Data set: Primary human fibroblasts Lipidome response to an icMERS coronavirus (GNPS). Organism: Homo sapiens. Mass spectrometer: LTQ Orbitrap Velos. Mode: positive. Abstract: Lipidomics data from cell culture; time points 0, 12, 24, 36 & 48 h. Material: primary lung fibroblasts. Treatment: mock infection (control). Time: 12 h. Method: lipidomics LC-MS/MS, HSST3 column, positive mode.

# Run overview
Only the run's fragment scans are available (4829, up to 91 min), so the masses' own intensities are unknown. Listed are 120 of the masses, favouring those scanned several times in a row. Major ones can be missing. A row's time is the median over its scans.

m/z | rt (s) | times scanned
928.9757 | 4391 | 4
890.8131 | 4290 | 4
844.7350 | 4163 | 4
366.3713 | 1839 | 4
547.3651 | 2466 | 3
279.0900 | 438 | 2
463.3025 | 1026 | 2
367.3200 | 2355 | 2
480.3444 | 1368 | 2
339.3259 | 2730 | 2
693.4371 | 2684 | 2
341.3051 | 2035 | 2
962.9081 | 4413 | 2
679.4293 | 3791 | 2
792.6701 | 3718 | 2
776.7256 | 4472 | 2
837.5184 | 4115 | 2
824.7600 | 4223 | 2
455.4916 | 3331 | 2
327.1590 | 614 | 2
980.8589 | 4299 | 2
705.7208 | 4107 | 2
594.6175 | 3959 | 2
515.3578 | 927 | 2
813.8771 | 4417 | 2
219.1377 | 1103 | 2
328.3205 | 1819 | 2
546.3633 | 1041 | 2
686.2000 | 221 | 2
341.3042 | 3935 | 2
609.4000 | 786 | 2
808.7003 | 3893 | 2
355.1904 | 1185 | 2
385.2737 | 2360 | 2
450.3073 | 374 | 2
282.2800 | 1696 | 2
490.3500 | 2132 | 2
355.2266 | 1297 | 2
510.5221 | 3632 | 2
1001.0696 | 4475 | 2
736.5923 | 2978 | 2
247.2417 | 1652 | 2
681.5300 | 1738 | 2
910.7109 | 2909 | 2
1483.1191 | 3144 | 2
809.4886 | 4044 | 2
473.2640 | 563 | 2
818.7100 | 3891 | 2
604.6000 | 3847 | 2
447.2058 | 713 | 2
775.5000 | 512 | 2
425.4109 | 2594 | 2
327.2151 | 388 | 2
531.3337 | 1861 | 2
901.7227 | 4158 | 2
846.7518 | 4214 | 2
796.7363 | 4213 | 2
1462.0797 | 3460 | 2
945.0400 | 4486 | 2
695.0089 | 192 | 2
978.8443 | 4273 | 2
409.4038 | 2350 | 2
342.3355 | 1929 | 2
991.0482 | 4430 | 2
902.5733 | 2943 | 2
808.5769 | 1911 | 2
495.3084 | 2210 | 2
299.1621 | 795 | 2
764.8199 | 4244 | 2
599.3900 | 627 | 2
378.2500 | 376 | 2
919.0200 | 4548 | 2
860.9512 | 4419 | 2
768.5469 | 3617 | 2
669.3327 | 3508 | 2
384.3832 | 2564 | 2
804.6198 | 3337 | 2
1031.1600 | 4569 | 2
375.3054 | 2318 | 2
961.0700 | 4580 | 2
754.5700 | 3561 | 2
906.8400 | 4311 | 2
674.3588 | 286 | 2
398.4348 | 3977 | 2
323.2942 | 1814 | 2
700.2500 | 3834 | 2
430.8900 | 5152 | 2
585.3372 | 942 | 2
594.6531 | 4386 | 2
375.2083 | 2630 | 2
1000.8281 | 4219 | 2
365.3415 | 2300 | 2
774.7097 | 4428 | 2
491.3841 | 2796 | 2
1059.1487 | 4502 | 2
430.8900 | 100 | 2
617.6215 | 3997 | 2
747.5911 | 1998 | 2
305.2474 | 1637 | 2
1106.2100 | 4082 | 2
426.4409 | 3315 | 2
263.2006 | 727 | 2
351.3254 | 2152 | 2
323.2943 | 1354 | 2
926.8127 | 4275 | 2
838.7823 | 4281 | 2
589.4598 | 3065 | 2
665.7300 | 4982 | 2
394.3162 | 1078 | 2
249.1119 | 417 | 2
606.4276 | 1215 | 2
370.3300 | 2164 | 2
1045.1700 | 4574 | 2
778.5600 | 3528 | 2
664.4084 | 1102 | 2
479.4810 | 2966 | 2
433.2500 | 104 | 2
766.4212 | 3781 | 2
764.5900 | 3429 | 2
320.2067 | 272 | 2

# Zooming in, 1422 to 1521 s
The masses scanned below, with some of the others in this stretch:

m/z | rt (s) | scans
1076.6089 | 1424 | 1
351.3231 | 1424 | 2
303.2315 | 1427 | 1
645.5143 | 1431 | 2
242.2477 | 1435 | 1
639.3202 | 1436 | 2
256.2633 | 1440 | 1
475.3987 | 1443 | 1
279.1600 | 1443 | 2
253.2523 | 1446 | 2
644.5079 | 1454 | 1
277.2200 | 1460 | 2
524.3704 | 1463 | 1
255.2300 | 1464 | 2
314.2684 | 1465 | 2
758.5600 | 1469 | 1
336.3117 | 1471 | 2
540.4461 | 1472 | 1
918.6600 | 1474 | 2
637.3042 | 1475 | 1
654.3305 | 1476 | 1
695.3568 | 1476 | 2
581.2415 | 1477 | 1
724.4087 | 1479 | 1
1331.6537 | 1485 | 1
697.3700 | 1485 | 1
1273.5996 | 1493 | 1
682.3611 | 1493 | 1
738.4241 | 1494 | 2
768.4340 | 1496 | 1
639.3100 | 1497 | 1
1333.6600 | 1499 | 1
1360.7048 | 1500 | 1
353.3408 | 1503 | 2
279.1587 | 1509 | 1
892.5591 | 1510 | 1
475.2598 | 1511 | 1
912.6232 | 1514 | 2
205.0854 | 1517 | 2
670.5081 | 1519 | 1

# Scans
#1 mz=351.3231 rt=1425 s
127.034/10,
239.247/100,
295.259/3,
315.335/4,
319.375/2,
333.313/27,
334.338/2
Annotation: Ion C19H39N6+, likely [M+H]+ of C19H38N6; structure open. A better scan would help confirm this. Estimated probability 0.74.
Ranked candidates for C19H38N6 [M+H]+:
  CC(C)(C)CC(C)(C)Nc1nc(N)nc(NC(C)(C)CC(C)(C)C)n1 (in silico) (0.13)
  something else (0.87)
Peak formulas, by exact mass:
  239.247: C15H31N2+ (loss of C4H8N4)

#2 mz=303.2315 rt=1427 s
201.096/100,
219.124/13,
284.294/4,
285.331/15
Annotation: Ion formula probably C20H31O2+. A better scan would help confirm this. Much of the strong signal is not assigned to this ion.

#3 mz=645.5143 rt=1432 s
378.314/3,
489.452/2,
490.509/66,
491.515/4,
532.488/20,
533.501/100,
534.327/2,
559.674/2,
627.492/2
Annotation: Likely inorganic or metal-containing ion. Estimated probability 0.80.

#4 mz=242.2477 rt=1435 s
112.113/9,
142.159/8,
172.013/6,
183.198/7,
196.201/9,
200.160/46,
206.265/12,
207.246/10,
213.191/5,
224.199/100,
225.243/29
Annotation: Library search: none. No confident formula. Low-mass fragments fit 142.159 C9H20N+, 112.113 C7H14N+.

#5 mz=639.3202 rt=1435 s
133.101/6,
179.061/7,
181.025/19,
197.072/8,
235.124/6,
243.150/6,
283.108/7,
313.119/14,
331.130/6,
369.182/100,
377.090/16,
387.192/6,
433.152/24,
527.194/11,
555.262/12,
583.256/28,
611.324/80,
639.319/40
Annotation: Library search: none. Tentative formulas, best first: C42H43N2O4+ 0.22. Losses from the precursor: CO to 611.324, C4H8 to 583.256. Low-mass fragments fit 133.101 C10H13+.

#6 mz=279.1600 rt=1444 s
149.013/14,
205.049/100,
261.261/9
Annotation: Ion formula C16H23O4+; adduct and structure open. A better scan would help confirm this. Much of the strong signal is not assigned to this ion.

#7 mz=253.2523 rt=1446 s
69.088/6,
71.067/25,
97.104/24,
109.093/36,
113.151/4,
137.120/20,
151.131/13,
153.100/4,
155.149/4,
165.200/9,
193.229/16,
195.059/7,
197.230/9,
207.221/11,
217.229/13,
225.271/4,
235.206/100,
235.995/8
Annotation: Ion formula C17H33O+; adduct and structure open. A better scan would help confirm this. Much of the strong signal is not assigned to this ion.

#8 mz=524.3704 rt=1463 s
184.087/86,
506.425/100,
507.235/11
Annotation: Ion formula probably C26H55NO7P+. Much of the strong signal is not assigned to this ion.

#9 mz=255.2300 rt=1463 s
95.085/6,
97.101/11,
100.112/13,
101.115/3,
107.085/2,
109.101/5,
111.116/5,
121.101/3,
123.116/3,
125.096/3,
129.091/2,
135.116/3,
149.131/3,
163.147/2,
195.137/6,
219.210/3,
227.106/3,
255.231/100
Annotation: Ion formula C16H31O2+; adduct and structure open. Estimated probability 1.00.
Peak formulas, by exact mass:
  95.085: C7H11+ (loss of C9H20O2)
  97.101: C7H13+ (loss of C9H18O2)
  107.085: C8H11+
  109.101: C8H13+ (loss of C8H18O2)
  111.116: C8H15+ (loss of C8H16O2)
  121.101: C9H13+
  123.116: C9H15+ (loss of C7H16O2)
  125.096: C8H13O+ (loss of C8H18O)
  129.091: C7H13O2+ (loss of C9H18)
  135.116: C10H15+
  219.210: C16H27+ (loss of 2 H2O)
  255.231: precursor

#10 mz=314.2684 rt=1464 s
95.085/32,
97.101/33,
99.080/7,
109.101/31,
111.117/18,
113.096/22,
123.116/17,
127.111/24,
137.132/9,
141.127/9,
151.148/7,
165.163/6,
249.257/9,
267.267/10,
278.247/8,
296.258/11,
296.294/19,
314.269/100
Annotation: Ion C18H36NO3+, likely [M+H]+ of C18H35NO3; structure open. Estimated probability 0.82.
Peak formulas, by exact mass:
  95.085: C7H11+
  97.101: C7H13+
  99.080: C6H11O+
  109.101: C8H13+
  111.117: C8H15+
  113.096: C7H13O+
  123.116: C9H15+ (loss of C9H21NO3)
  127.111: C8H15O+ (loss of C10H21NO2)
  137.132: C10H17+ (loss of C8H19NO3)
  141.127: C9H17O+ (loss of C9H19NO2)
  151.148: C11H19+ (loss of C7H17NO3)
  165.163: C12H21+ (loss of C6H15NO3)
  278.247: C18H32NO+ (loss of 2 H2O)
  296.258: C18H34NO2+ (loss of H2O)
  314.269: precursor

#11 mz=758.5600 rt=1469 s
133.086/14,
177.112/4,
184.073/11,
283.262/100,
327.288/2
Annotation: Ion C38H80NO13+, likely [M+NH4]+ of C38H76O13; structure open. Estimated probability 0.92.
Ranked candidates for C38H76O13 [M+NH4]+:
  CCCCCCCCCCCCCCCC(=O)OCCOCCOCCOCCOCCOCCOCCOCCOCCOCCOCCO (0.60)
  something else (0.40)
Peak formulas, by exact mass:
  133.086: C6H13O3+
  283.262: C18H35O2+

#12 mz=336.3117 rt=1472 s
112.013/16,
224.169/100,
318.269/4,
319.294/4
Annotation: Ion formula C19H38N5+; adduct and structure open. A better scan would help confirm this. Much of the strong signal is not assigned to this ion.

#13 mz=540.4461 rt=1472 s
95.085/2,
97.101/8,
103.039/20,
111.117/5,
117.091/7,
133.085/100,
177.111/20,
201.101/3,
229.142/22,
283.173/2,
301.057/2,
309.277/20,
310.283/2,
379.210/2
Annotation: Ion C28H62NO8+, likely [M+NH4]+ of C28H58O8; structure open. Estimated probability 0.90. Class: Organooxygen compounds. A better scan would help confirm this.
Ranked candidates for C28H58O8 [M+NH4]+:
  CCCCCCCCCCCCCCOCCOCCOCCOCCOCCOCCOCCO (0.43)
  something else (0.57)
Peak formulas, by exact mass:
  97.101: C7H13+
  103.039: C4H7O3+
  111.117: C8H15+
  117.091: C6H13O2+
  229.142: C12H21O4+

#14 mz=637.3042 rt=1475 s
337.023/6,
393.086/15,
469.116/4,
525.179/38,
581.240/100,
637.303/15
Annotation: Ion formula probably C33H51O8P2+. This ion alone may not settle the call. Estimated probability 0.79.
Peak formulas, by exact mass:
  393.086: C15H23O8P2+
  469.116: C21H27O8P2+ (loss of C12H24)
  525.179: C25H35O8P2+ (loss of C8H16)
  581.240: C29H43O8P2+ (loss of C4H8)
  637.303: precursor

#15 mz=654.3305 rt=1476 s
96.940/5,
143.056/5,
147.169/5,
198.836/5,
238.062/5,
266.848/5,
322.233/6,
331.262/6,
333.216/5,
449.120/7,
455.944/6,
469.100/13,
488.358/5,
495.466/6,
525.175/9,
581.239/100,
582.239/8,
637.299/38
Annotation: [M+NH4]+ of C33H50O8P2; a weak lead is CC(C)(C)c1ccc(OP2(=O)OCC3(CO2)COP(=O)(Oc2ccc(C(C)(C)C)cc2C(C)(C)C)OC3)c(C(C)(C)C)c1 or something close to it. Estimated probability 0.50.
Ranked candidates for C33H50O8P2 [M+NH4]+:
  CC(C)(C)c1ccc(OP2(=O)OCC3(CO2)COP(=O)(Oc2ccc(C(C)(C)C)cc2C(C)(C)C)OC3)c(C(C)(C)C)c1 (0.21)
  something else (0.79)
Peak formulas, by exact mass:
  238.062: C11H13NO3P+
  331.262: C22H35O2+
  333.216: C17H34O4P+
  525.175: C25H35O8P2+ (loss of C8H19N)
  581.239: C29H43O8P2+ (loss of C4H11N)
  582.239: C28H42NO8P2+ (loss of C5H12)
  637.299: C33H51O8P2+ (loss of NH3)

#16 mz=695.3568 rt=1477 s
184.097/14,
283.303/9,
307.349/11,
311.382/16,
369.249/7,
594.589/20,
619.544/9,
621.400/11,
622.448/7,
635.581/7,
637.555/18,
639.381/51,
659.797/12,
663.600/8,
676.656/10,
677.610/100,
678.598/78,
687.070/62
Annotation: Ion formula probably C35H57N2O8P2+. This ion alone may not settle the call. Much of the strong signal is not assigned to this ion.

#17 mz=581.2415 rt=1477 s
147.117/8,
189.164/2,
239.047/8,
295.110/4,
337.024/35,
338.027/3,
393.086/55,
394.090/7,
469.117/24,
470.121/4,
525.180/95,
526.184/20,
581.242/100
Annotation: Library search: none. No confident formula. Losses from the precursor: C4H8 to 525.180. Low-mass fragments fit 147.117 C11H15+.

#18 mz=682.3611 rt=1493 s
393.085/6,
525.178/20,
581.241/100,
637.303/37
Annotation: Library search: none. Tentative formulas, best first: C31H56NO15+ 0.36. Losses from the precursor: C2H7N to 637.303.

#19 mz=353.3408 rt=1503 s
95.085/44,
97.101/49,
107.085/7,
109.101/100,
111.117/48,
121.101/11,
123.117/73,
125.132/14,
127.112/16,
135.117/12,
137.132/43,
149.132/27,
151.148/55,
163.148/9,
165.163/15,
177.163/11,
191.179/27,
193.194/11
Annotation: Ion C23H45O2+, likely [M+H]+ of C23H44O2; structure open. Estimated probability 0.93.
Peak formulas, by exact mass:
  95.085: C7H11+
  97.101: C7H13+
  107.085: C8H11+
  109.101: C8H13+
  111.117: C8H15+
  121.101: C9H13+
  123.117: C9H15+
  125.132: C9H17+
  127.112: C8H15O+
  135.117: C10H15+
  137.132: C10H17+
  149.132: C11H17+
  151.148: C11H19+
  163.148: C12H19+
  165.163: C12H21+ (loss of C11H24O2)
  177.163: C13H21+
  191.179: C14H23+
  193.194: C14H25+ (loss of C9H20O2)

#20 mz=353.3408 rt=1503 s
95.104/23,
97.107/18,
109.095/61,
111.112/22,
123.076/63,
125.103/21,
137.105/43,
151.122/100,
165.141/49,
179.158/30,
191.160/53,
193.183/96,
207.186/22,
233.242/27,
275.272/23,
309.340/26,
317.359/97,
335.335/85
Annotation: Ion formula C23H45O2+; adduct and structure open. A better scan would help confirm this. Much of the strong signal is not assigned to this ion.

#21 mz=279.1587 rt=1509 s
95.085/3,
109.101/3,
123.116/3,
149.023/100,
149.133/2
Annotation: C16H22O4, seen as [M+H]+. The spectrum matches Dibutyl phthalate, c1ccc(C(=O)OCCCC)c(C(=O)OCCCC)c1 (MSI level 2). Isomers are not excluded.
Peak formulas, by exact mass:
  95.085: C7H11+ (loss of C9H12O4)
  109.101: C8H13+ (loss of C8H10O4)
  123.116: C9H15+ (loss of C7H8O4)
  149.023: C8H5O3+ (loss of C8H18O)

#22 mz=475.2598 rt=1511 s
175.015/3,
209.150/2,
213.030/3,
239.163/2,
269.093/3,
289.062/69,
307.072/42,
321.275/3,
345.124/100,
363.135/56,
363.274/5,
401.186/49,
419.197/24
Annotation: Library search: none. Tentative formulas, best first: C26H39N2O4S+ 0.11. Losses from the precursor: C4H8 to 419.197.

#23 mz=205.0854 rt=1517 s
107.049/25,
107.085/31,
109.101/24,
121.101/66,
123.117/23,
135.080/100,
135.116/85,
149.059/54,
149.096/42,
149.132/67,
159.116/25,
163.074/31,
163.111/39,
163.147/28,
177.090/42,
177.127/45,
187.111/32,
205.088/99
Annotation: Ion formula C12H13O3+; adduct and structure open. Estimated probability 0.94.
Peak formulas, by exact mass:
  107.049: C7H7O+ (loss of C5H6O2)
  107.085: C8H11+ (loss of C4H2O3)
  121.101: C9H13+ (loss of C3O3)
  135.080: C9H11O+ (loss of C3H2O2)
  149.059: C9H9O2+ (loss of C3H4O)
  149.096: C10H13O+ (loss of C2O2)
  163.074: C10H11O2+ (loss of C2H2O)
  177.090: C11H13O2+ (loss of CO)
  205.088: precursor

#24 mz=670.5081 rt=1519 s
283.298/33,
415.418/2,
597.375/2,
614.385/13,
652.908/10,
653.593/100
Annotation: Ion formula C34H72NO11+; adduct and structure open. A better scan would help confirm this. Much of the strong signal is not assigned to this ion.

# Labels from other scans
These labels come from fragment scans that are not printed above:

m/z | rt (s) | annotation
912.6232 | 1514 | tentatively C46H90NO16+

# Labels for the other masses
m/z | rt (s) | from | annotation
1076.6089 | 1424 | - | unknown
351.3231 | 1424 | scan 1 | probably C19H38N6 [M+H]+
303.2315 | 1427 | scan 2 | tentatively C20H31O2+ (the spectrum may be mixed)
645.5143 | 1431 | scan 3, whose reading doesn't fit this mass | unknown
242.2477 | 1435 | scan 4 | unknown
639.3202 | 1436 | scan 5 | unknown
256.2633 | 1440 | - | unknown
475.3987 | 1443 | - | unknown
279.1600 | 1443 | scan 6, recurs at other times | probably C16H23O4+ (the spectrum may be mixed) (perhaps background, or a peak's tail)
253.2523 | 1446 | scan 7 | probably C17H33O+ (the spectrum may be mixed)
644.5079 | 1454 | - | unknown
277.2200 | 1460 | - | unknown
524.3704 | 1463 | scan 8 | tentatively C26H55NO7P+ (the spectrum may be mixed)
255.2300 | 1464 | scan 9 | C16H31O2+
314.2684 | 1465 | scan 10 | probably C18H35NO3 [M+H]+
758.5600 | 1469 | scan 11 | probably C38H76O13 [M+NH4]+
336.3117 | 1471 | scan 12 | probably C19H38N5+ (the spectrum may be mixed)
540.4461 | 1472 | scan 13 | probably C28H58O8 [M+NH4]+
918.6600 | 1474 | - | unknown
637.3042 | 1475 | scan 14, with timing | probably [M+H]+ of the molecule that gives 654.3305 (C33H50O8P2), usually a lab contaminant
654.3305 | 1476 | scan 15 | tentatively CC(C)(C)c1ccc(OP2(=O)OCC3(CO2)COP(=O)(Oc2ccc(C(C)(C)C)cc2C(C)(C)C)OC3)c(C(C)(C)C)c1 or an isomer, C33H50O8P2 [M+NH4]+, usually a lab contaminant
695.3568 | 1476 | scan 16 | tentatively C35H57N2O8P2+ (the spectrum may be mixed)
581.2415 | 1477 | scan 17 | unknown
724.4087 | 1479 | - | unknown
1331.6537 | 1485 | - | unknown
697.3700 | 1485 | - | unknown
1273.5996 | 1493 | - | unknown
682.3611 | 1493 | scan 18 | unknown
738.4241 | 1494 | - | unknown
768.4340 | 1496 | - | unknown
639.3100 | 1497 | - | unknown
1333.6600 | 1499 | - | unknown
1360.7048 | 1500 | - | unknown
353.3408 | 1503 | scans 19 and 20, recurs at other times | probably C23H44O2 [M+H]+ (perhaps background, or a peak's tail)
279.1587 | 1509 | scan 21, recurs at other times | putatively Dibutyl phthalate or an isomer, C16H22O4 [M+H]+, usually a lab contaminant (perhaps background, or a peak's tail)
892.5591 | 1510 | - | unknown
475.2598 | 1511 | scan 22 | unknown
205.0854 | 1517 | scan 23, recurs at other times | C12H13O3+ (perhaps background, or a peak's tail)
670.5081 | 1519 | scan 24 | probably C34H72NO11+ (the spectrum may be mixed)

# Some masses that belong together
- At 1476 s, 2 masses probably come from one molecule, tentatively CC(C)(C)c1ccc(OP2(=O)OCC3(CO2)COP(=O)(Oc2ccc(C(C)(C)C)cc2C(C)(C)C)OC3)c(C(C)(C)C)c1 or an isomer (C33H50O8P2), usually a lab contaminant: 654.3305 [M+NH4]+ and 637.3042 [M+H]+.